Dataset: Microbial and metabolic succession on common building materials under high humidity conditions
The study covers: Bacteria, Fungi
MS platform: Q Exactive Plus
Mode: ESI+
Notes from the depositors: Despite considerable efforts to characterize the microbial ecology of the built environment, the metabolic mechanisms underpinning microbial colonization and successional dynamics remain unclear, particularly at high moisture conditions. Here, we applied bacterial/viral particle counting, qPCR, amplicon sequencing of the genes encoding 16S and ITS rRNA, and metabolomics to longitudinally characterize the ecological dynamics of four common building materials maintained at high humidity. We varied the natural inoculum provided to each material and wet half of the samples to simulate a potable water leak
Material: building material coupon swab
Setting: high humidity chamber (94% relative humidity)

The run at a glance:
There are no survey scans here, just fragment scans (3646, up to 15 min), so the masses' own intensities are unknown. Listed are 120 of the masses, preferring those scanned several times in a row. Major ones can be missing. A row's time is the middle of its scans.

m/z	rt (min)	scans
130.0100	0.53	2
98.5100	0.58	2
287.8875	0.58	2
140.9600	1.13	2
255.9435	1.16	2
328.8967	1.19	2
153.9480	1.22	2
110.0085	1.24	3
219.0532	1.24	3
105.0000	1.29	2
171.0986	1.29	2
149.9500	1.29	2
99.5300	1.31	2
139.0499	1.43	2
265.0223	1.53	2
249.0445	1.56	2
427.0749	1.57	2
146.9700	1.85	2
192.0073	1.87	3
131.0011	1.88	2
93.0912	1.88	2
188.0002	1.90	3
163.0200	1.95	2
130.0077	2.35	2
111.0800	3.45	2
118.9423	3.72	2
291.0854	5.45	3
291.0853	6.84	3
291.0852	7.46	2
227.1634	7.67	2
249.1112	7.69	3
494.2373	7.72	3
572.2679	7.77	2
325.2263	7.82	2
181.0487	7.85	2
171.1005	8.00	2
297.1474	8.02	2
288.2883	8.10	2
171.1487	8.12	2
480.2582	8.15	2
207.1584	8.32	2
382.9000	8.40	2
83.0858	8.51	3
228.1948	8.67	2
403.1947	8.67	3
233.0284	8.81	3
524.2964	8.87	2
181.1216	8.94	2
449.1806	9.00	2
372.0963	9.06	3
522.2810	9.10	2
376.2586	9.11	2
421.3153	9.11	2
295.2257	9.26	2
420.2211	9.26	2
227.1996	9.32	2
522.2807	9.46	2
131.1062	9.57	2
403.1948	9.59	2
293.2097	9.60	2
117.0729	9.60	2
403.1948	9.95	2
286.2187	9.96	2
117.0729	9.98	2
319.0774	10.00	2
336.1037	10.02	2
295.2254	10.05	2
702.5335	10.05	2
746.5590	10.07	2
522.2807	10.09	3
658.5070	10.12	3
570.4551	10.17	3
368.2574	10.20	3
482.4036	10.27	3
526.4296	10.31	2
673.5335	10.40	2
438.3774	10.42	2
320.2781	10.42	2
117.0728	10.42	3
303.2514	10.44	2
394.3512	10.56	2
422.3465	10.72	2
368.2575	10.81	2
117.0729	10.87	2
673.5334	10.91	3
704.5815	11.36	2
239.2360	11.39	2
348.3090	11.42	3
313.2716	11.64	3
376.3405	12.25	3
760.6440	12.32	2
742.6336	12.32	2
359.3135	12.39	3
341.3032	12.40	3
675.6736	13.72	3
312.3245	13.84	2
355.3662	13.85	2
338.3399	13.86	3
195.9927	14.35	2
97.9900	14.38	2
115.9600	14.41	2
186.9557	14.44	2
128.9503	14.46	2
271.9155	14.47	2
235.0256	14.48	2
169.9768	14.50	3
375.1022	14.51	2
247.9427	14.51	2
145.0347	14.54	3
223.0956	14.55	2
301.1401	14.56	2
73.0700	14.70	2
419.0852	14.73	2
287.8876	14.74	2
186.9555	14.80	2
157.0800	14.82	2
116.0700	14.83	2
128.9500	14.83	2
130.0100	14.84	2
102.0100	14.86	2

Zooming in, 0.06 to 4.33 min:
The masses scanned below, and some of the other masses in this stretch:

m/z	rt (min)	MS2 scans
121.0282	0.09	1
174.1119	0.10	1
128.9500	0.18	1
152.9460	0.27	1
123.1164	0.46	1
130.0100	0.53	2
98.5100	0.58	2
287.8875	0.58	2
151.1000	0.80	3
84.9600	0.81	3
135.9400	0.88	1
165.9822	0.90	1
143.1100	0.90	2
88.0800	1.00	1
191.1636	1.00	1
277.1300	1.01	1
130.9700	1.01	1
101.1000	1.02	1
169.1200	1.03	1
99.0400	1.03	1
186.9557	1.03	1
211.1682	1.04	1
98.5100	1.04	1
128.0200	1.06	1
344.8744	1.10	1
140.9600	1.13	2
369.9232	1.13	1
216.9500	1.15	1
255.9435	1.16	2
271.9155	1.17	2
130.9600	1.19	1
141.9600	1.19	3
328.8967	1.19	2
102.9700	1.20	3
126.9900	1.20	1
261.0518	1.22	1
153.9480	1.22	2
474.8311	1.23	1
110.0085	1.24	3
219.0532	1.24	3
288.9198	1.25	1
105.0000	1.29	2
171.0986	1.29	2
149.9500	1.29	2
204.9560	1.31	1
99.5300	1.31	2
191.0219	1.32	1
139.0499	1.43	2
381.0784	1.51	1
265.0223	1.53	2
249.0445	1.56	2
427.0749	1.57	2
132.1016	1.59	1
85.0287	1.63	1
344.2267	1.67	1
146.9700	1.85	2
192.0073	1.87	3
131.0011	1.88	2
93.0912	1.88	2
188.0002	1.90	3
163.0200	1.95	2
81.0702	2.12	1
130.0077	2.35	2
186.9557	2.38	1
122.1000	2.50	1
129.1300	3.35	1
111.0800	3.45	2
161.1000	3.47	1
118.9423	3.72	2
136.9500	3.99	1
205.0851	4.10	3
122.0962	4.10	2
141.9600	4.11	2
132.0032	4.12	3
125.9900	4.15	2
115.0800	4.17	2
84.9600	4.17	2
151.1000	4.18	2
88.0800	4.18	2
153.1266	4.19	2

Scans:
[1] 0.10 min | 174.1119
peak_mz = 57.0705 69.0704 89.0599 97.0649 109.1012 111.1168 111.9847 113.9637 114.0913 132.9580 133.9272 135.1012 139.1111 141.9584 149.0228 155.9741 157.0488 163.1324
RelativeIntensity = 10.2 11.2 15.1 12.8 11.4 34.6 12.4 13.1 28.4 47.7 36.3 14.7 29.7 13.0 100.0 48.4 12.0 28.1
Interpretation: C8H16NO3+; most likely C8H15NO3 as [M+H]+. No structure assigned. Much of the strong signal is not assigned to this ion.

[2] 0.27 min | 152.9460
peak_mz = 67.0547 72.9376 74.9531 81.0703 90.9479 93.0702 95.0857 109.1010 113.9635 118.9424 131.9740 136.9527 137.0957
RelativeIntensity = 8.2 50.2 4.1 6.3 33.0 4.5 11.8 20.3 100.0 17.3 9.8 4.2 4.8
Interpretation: Reads as inorganic or metal-containing ion.

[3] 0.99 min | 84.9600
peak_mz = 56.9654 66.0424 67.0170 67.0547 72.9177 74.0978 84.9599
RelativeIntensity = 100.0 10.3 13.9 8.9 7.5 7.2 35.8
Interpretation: Mass differences fit CO to 56.9654.

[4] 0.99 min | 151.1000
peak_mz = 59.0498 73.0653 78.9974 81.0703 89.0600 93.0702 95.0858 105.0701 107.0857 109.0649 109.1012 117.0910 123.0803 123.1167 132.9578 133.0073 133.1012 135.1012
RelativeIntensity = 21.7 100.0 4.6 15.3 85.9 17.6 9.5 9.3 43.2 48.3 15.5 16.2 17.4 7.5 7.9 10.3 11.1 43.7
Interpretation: By mass alone: 109.1012 C8H13+, 107.0857 C8H11+, 105.0701 C8H9+, 95.0858 C7H11+, 93.0702 C7H9+, 81.0703 C6H9+.

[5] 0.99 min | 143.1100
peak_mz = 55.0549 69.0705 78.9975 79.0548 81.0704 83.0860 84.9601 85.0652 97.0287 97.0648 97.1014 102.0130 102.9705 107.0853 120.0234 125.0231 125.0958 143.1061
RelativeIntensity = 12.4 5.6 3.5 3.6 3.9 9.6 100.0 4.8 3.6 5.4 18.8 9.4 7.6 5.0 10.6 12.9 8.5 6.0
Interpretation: No annotation.

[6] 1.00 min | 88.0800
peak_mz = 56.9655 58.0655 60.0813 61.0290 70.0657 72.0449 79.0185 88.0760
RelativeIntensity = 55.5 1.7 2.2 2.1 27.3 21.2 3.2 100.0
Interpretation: No confident match or formula.

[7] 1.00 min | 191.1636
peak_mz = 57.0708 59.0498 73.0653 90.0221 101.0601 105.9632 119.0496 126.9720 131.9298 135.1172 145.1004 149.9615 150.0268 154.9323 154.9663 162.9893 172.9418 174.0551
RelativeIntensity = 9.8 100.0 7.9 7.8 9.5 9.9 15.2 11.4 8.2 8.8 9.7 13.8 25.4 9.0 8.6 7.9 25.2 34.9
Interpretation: Ion formula probably C10H23O3+. Much of the strong signal is not assigned to this ion.

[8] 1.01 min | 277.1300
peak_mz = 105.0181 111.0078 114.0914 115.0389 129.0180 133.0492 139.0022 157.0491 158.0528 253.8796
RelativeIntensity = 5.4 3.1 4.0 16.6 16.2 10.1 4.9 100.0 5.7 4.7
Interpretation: By mass alone: 115.0389 C5H7O3+, 105.0181 C3H5O4+.

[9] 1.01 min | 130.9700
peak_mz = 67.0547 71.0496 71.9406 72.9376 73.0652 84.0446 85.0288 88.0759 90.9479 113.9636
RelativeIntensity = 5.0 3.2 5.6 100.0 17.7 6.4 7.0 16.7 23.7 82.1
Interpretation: Reads as inorganic or metal-containing ion. A better scan would help confirm this.

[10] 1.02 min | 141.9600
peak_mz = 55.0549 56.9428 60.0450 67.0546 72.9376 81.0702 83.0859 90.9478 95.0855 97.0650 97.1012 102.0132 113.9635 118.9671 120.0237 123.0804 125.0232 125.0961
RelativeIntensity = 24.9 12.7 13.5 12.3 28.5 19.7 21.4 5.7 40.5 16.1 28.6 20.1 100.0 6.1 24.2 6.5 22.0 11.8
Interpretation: Unassigned.

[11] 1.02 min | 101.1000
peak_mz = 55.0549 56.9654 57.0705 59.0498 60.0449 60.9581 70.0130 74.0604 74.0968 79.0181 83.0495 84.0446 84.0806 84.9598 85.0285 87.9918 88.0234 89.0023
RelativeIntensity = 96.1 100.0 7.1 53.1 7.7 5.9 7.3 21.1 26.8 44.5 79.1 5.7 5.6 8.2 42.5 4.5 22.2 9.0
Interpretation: Unknown.

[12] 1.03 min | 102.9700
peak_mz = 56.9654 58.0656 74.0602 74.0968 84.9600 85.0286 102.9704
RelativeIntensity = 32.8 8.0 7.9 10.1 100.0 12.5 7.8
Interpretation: Reads as inorganic or metal-containing ion. A better scan would help confirm this.

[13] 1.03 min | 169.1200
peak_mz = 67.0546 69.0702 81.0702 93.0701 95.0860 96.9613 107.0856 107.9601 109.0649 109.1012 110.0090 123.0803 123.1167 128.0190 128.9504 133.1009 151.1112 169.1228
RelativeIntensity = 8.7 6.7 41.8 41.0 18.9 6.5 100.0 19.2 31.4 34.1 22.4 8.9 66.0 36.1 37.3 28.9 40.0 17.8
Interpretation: C10H17O2+; most likely C10H16O2 as [M+H]+. No structure assigned.
Peak assignments: 67.0546 C5H7+; 69.0702 C5H9+; 81.0702 C6H9+ loss of C4H8O2; 93.0701 C7H9+ loss of C3H8O2; 95.0860 C7H11+ loss of C3H6O2; 107.0856 C8H11+ loss of C2H6O2; 109.0649 C7H9O+ loss of C3H8O; 109.1012 C8H13+ loss of C2H4O2; 123.0803 C8H11O+ loss of C2H6O; 123.1167 C9H15+ loss of CH2O2; 133.1009 C10H13+ loss of 2 H2O; 151.1112 C10H15O+ loss of H2O; 169.1228 precursor

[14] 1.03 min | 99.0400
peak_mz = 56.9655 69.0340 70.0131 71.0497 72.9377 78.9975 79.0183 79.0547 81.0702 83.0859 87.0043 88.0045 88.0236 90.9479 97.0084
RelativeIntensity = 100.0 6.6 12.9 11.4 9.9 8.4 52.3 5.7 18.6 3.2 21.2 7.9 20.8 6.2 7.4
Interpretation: Unassigned.

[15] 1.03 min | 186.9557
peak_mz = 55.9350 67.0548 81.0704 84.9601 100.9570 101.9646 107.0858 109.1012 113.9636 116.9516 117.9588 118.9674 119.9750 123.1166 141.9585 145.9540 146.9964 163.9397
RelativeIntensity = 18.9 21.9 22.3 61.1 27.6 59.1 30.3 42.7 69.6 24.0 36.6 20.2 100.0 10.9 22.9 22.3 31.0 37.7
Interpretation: Reads as inorganic or metal-containing ion.

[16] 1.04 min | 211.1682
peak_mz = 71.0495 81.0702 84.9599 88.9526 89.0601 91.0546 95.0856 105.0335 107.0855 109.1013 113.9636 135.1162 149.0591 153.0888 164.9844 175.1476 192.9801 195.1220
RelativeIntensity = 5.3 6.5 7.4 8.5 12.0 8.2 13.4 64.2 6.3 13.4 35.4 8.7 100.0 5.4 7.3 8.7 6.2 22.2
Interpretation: C13H23O2+; most likely C13H22O2 as [M+H]+. No structure assigned. Much of the strong signal is not assigned to this ion.

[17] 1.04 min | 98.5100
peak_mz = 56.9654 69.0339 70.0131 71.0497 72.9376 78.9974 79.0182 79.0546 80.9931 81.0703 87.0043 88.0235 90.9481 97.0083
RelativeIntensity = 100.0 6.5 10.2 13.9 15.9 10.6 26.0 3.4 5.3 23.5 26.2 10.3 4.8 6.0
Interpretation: No confident match or formula.

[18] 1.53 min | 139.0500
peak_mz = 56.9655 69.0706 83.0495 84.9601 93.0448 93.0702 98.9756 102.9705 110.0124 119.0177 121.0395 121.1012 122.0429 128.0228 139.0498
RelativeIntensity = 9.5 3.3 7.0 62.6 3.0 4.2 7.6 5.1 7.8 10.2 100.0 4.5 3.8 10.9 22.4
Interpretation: C6H7N2O2+; most likely C6H6N2O2 as [M+H]+. No structure assigned.
Candidates for C6H6N2O2 [M+H]+, with the chance of each: Urocanic acid, O=C(O)C=Cc1cnc[nH]1, p=26%; 2-aminonicotinic acid, Nc1ncccc1C(=O)O, p=10%; Nicoxamat, O=C(NO)c1cccnc1, p=7%; other, p=57%
Peak assignments: 83.0495 C5H7O+ loss of CN2O; 121.0395 C6H5N2O+ loss of H2O; 139.0498 precursor

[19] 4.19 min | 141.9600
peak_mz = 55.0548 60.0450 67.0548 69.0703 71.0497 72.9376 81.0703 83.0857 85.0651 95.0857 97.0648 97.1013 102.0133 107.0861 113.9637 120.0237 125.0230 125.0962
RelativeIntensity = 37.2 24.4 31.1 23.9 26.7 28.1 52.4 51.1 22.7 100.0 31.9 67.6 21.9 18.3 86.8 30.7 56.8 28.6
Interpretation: No annotation.

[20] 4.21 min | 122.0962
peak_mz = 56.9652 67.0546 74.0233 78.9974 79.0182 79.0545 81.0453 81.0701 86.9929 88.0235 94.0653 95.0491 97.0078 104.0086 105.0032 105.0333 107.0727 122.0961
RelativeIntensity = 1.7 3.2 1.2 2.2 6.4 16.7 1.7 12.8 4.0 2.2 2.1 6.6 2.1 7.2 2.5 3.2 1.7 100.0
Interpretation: The ion is C8H12N+.

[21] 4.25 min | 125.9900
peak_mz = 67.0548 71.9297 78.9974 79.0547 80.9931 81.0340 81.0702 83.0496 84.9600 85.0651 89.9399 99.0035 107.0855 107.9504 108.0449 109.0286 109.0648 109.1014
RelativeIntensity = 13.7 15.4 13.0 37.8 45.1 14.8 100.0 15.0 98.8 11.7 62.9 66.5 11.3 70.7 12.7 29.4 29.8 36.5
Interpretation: Unassigned.

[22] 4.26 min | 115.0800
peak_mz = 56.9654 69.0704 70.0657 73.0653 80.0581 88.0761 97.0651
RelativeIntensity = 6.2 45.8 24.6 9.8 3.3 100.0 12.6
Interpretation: No annotation.

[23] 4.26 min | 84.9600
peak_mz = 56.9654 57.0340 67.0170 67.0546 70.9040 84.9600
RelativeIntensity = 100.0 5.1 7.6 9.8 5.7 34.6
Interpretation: Mass differences fit CO to 56.9654.

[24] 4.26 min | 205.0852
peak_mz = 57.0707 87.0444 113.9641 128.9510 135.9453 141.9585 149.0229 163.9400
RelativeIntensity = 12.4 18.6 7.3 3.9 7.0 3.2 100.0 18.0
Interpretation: The ion is C12H13O3+. A better scan would help confirm this.
Candidates for C12H14O4 [M+H-H2O]+, with the chance of each: Diethyl phthalate, CCOC(=O)c1ccccc1C(=O)OCC, p=18%; Monobutyl phthalate, CCCCOC(=O)c1ccccc1C(=O)O, p=10%; other, p=72%
Peak assignments: 57.0707 C4H9+; 87.0444 C4H7O2+; 149.0229 C8H5O3+ loss of C4H8

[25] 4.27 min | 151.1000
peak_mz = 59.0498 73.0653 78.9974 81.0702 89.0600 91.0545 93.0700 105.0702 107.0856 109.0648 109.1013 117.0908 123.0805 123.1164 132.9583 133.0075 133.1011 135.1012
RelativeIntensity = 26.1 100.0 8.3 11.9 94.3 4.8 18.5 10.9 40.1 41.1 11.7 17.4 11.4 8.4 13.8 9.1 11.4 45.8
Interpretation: By mass alone: 109.1013 C8H13+, 107.0856 C8H11+, 105.0702 C8H9+, 93.0700 C7H9+, 81.0702 C6H9+.

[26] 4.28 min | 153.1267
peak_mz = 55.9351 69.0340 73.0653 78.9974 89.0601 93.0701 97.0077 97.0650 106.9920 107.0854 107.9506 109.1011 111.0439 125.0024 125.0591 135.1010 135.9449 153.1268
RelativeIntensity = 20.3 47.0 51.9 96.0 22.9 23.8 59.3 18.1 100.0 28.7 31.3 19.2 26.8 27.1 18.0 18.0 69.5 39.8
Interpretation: C10H17O+; most likely C10H16O as [M+H]+. No structure assigned. Much of the strong signal is not assigned to this ion.

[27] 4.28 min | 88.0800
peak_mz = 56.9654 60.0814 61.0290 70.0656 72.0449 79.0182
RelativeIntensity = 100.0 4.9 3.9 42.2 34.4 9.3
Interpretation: No annotation.

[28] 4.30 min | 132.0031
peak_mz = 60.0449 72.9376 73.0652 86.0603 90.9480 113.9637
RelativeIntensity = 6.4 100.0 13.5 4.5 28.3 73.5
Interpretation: Not annotated.

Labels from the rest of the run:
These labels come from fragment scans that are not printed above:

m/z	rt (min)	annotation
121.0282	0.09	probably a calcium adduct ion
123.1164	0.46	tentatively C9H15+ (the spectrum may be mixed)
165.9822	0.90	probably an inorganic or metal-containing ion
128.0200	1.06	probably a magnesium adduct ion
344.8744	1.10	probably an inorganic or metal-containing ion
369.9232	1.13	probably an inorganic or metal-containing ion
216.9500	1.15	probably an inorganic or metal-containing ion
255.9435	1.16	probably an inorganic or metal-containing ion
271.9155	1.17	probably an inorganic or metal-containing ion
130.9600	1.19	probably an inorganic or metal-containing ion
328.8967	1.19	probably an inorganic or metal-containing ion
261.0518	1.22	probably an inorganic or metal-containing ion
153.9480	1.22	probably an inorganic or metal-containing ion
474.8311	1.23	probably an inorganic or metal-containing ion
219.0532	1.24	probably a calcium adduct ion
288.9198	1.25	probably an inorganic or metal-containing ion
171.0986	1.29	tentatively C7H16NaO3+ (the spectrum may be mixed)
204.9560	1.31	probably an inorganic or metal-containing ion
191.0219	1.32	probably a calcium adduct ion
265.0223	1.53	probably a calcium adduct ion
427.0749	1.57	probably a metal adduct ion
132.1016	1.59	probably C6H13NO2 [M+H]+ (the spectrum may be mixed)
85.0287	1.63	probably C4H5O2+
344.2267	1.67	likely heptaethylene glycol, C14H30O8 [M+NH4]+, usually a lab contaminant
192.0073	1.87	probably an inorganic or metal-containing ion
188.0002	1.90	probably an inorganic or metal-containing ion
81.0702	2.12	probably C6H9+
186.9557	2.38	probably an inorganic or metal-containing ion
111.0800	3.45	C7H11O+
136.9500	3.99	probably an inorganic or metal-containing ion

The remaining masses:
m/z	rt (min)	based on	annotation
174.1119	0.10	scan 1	probably C8H15NO3 [M+H]+ (the spectrum may be mixed)
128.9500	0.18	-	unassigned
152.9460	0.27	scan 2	probably an inorganic or metal-containing ion
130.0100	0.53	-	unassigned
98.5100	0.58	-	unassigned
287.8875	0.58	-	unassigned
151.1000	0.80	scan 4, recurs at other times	unassigned (perhaps background, or a peak's tail)
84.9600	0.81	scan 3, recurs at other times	unassigned (perhaps background, or a peak's tail)
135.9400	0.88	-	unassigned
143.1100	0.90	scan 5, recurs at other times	unassigned (perhaps background, or a peak's tail)
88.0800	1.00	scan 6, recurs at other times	unassigned (perhaps background, or a peak's tail)
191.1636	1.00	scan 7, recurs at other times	tentatively C10H23O3+ (the spectrum may be mixed) (perhaps background, or a peak's tail)
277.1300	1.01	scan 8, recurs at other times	unassigned (perhaps background, or a peak's tail)
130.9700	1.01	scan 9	probably an inorganic or metal-containing ion
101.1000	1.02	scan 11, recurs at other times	unassigned (perhaps background, or a peak's tail)
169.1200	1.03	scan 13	probably C10H16O2 [M+H]+
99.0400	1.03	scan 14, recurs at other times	unassigned (perhaps background, or a peak's tail)
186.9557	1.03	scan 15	probably an inorganic or metal-containing ion
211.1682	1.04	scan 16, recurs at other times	probably C13H22O2 [M+H]+ (the spectrum may be mixed) (perhaps background, or a peak's tail)
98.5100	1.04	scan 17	unassigned
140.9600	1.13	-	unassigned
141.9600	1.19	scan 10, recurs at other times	unassigned (perhaps background, or a peak's tail)
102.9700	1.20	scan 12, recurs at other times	probably an inorganic or metal-containing ion (perhaps background, or a peak's tail)
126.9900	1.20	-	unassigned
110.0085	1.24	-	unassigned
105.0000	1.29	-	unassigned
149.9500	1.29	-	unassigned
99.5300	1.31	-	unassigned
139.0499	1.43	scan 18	probably C6H6N2O2 [M+H]+
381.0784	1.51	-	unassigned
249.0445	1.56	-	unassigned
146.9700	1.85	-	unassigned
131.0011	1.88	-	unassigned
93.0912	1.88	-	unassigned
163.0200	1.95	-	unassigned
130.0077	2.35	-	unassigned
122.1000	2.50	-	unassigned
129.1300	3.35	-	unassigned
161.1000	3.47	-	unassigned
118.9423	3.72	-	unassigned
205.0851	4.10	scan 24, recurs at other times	probably C12H13O3+ (perhaps background, or a peak's tail)
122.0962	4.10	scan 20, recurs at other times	probably C8H12N+ (perhaps background, or a peak's tail)
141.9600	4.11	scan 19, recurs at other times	unassigned (perhaps background, or a peak's tail)
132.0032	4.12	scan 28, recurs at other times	unassigned (perhaps background, or a peak's tail)
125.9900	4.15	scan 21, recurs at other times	unassigned (perhaps background, or a peak's tail)
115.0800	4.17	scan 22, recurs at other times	unassigned (perhaps background, or a peak's tail)
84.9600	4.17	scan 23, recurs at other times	unassigned (perhaps background, or a peak's tail)
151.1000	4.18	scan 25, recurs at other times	unassigned (perhaps background, or a peak's tail)
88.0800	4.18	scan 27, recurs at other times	unassigned (perhaps background, or a peak's tail)
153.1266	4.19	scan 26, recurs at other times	probably C10H16O [M+H]+ (the spectrum may be mixed) (perhaps background, or a peak's tail)